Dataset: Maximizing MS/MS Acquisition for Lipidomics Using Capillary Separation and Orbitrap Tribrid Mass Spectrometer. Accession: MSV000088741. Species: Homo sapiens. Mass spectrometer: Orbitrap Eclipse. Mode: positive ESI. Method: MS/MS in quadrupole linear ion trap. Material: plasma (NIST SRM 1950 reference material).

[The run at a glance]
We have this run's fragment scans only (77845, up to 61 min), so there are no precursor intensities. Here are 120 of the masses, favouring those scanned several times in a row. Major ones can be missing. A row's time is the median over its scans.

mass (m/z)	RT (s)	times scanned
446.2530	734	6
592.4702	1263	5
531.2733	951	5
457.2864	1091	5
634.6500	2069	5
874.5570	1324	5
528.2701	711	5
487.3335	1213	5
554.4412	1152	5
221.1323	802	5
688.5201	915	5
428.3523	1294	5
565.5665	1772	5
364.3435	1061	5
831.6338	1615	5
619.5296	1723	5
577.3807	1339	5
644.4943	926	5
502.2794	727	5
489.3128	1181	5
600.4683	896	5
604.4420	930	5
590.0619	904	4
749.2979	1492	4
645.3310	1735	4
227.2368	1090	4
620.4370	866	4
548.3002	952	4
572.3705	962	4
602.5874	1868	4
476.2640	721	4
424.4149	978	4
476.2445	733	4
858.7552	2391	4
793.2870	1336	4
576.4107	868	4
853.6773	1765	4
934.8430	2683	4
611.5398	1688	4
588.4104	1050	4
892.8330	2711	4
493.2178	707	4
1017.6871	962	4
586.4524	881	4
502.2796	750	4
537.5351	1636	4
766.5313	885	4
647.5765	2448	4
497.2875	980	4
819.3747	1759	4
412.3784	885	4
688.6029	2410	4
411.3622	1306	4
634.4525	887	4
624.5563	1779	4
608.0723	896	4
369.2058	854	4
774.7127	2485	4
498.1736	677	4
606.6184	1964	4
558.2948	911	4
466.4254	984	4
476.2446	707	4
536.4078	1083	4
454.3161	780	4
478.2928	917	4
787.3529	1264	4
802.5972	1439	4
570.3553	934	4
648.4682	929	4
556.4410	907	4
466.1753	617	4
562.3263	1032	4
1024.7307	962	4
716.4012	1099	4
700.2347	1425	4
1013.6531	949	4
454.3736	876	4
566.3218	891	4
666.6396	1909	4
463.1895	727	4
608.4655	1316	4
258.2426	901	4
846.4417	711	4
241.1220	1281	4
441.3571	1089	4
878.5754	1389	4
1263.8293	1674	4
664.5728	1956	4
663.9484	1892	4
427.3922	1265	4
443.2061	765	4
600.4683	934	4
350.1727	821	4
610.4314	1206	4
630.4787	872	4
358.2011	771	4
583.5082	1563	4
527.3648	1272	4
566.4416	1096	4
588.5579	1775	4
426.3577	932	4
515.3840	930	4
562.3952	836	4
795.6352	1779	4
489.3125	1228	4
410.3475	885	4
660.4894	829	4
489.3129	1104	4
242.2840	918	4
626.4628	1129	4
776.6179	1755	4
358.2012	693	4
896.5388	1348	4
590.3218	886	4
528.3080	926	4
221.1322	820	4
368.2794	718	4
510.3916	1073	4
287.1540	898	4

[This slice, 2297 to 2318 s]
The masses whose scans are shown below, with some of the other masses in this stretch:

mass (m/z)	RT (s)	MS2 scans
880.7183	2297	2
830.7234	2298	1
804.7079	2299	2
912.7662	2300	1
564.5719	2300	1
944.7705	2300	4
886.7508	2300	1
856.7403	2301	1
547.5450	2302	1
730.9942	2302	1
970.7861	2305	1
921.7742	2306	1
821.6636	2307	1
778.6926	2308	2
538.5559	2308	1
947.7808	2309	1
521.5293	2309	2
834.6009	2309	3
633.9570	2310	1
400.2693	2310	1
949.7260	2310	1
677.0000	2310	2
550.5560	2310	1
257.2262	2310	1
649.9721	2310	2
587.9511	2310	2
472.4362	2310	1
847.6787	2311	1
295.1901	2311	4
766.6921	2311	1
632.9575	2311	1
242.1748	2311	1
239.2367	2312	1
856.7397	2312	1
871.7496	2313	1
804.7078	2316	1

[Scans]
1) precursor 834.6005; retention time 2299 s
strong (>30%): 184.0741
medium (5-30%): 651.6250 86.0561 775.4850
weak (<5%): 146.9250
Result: phosphatidylcholine; PC 40:6; C48H84NO8P; [M+H]+. Sum composition; the individual chains are not resolved.

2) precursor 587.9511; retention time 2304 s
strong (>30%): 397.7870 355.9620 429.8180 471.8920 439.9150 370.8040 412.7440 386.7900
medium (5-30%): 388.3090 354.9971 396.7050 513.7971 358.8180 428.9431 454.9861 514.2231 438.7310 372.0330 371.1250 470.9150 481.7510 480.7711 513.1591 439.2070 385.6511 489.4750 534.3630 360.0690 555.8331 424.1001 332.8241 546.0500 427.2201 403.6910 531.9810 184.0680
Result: Likely inorganic or metal-containing ion.

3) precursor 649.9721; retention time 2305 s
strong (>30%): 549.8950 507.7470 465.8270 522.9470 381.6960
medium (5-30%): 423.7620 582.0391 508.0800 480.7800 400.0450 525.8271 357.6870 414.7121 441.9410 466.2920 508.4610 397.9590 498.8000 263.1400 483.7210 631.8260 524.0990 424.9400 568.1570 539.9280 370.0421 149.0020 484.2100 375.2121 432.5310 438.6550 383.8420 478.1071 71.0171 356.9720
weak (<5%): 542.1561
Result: Likely inorganic or metal-containing ion.

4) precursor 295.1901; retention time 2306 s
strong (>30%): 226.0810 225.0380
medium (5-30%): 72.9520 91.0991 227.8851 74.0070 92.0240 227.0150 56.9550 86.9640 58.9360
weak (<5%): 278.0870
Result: Likely siloxane background ion. A better scan would help confirm this.

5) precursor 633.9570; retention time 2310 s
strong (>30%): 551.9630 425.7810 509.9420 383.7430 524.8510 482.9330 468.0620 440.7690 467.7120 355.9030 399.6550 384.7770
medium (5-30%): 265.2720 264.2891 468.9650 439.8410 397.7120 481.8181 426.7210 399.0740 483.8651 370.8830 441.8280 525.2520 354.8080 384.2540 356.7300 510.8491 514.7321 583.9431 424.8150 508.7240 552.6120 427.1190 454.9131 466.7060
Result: Likely inorganic or metal-containing ion.

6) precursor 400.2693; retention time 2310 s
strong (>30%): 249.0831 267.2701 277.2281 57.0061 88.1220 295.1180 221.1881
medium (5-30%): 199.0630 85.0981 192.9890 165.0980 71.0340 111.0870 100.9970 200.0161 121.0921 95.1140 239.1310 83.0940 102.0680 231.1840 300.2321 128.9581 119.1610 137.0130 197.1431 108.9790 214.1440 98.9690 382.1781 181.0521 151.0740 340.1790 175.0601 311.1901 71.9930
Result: Tentative composition C21H38NO6+. Some main peaks are unassigned, so the spectrum may be mixed.

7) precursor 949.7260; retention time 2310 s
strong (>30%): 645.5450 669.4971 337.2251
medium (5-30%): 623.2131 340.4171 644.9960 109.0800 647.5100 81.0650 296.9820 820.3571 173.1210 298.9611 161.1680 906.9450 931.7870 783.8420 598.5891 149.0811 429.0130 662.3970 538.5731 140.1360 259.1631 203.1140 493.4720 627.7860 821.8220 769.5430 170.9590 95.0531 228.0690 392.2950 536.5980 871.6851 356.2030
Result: Tentative composition C61H98NaO6+. Another ion of the same compound would help confirm this.

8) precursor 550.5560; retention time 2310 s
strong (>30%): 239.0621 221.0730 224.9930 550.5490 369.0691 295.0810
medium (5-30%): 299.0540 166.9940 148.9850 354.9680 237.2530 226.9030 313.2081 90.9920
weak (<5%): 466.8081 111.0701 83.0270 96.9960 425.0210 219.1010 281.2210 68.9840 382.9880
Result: Tentative composition C36H72NO2+. Another ion of the same compound would help confirm this. Some main peaks are unassigned, so the spectrum may be mixed.

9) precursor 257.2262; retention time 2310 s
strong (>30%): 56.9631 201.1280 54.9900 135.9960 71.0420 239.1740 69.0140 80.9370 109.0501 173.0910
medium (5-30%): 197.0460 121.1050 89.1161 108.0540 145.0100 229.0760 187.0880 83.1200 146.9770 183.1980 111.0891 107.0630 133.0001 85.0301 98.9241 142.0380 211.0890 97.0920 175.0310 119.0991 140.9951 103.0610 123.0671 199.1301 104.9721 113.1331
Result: Unassigned.

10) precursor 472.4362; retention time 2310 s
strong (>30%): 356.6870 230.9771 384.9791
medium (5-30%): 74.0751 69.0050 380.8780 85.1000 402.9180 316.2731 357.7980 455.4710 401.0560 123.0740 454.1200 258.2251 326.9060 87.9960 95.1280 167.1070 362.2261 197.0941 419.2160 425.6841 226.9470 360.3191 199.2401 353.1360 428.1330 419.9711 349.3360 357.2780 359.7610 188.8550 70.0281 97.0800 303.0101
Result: Tentative composition C28H58NO4+. Some main peaks are unassigned, so the spectrum may be mixed.

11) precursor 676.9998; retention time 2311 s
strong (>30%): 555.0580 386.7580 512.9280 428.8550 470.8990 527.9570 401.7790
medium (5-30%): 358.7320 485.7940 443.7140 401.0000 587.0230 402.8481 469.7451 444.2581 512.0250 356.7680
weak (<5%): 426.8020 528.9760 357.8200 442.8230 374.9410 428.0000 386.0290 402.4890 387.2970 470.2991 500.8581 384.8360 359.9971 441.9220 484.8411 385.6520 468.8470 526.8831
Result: Likely inorganic or metal-containing ion.

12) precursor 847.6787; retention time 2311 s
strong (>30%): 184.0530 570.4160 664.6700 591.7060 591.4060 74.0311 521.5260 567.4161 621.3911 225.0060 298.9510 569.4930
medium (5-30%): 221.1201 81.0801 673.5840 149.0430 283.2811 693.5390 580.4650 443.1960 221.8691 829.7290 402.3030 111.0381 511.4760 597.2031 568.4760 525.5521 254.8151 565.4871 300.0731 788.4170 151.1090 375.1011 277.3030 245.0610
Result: Tentative composition C53H92NaO6+. Another ion of the same compound would help confirm this.

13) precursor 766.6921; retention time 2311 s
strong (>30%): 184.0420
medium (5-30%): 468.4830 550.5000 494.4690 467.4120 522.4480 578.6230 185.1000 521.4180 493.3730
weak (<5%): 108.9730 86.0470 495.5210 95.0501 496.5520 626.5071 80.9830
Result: Tentative composition C47H92NO6+. Some main peaks are unassigned, so the spectrum may be mixed.

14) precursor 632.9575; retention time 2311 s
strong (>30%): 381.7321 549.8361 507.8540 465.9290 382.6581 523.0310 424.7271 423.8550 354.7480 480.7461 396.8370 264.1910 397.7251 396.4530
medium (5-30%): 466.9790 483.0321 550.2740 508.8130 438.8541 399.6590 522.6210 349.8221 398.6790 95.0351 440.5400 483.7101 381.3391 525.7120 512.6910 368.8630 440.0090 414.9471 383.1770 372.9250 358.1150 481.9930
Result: Likely inorganic or metal-containing ion.

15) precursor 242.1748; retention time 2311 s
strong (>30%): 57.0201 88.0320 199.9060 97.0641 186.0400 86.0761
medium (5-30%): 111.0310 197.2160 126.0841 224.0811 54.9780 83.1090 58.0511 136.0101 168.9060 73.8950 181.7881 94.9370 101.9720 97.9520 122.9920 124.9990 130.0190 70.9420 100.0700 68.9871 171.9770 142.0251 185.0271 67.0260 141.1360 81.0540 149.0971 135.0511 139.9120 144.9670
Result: Tentative composition C13H24NO3+.

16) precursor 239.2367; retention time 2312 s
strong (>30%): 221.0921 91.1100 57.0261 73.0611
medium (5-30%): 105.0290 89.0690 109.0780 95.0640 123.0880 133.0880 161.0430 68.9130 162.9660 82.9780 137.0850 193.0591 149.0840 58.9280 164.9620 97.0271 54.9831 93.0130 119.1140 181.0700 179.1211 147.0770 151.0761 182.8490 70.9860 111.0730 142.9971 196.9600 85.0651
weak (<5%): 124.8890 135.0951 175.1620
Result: Unknown.

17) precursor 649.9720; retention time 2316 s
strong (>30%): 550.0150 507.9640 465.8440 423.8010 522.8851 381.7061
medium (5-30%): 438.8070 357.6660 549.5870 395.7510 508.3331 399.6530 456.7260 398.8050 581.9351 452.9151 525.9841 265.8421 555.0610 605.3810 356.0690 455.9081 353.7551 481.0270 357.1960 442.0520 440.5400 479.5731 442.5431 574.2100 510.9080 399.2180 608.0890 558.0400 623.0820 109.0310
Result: Likely inorganic or metal-containing ion.

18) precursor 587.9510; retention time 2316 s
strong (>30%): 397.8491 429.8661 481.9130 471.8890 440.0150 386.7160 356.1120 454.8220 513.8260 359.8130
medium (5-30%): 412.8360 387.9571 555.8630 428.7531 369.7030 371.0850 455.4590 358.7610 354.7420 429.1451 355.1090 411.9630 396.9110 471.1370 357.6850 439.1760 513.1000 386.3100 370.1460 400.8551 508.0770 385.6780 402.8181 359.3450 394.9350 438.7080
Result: Likely inorganic or metal-containing ion.

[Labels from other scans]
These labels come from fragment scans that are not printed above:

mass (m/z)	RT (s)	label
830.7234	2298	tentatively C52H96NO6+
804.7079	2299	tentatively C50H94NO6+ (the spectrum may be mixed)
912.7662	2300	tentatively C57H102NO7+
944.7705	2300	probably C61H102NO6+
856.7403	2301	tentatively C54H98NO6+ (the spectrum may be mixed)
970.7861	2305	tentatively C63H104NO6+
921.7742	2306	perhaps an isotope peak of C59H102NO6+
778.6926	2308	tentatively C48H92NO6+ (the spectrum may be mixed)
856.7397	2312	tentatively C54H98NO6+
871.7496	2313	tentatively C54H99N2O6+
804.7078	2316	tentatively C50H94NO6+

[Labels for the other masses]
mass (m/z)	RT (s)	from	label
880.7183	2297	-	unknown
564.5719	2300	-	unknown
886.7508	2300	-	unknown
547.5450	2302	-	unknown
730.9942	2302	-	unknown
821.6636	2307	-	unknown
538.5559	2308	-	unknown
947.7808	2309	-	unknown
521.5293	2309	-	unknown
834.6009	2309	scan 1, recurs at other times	PC 40:6, C48H84NO8P [M+H]+ (perhaps background, or a peak's tail)
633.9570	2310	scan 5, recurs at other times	probably an inorganic or metal-containing ion (perhaps background, or a peak's tail)
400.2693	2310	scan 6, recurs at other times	tentatively C21H38NO6+ (the spectrum may be mixed) (perhaps background, or a peak's tail)
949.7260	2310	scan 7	tentatively C61H98NaO6+
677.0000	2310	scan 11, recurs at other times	probably an inorganic or metal-containing ion (perhaps background, or a peak's tail)
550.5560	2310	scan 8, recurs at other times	tentatively C36H72NO2+ (the spectrum may be mixed) (perhaps background, or a peak's tail)
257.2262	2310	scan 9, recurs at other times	unknown (perhaps background, or a peak's tail)
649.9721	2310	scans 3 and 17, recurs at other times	probably an inorganic or metal-containing ion (perhaps background, or a peak's tail)
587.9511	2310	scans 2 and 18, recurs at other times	probably an inorganic or metal-containing ion (perhaps background, or a peak's tail)
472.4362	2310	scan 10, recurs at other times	tentatively C28H58NO4+ (the spectrum may be mixed) (perhaps background, or a peak's tail)
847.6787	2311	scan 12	tentatively C53H92NaO6+
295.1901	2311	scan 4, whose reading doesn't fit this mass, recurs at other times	unknown (perhaps background, or a peak's tail)
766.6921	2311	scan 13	tentatively C47H92NO6+ (the spectrum may be mixed)
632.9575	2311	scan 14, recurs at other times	probably an inorganic or metal-containing ion (perhaps background, or a peak's tail)
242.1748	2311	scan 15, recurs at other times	tentatively C13H24NO3+ (perhaps background, or a peak's tail)
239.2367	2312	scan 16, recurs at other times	unknown (perhaps background, or a peak's tail)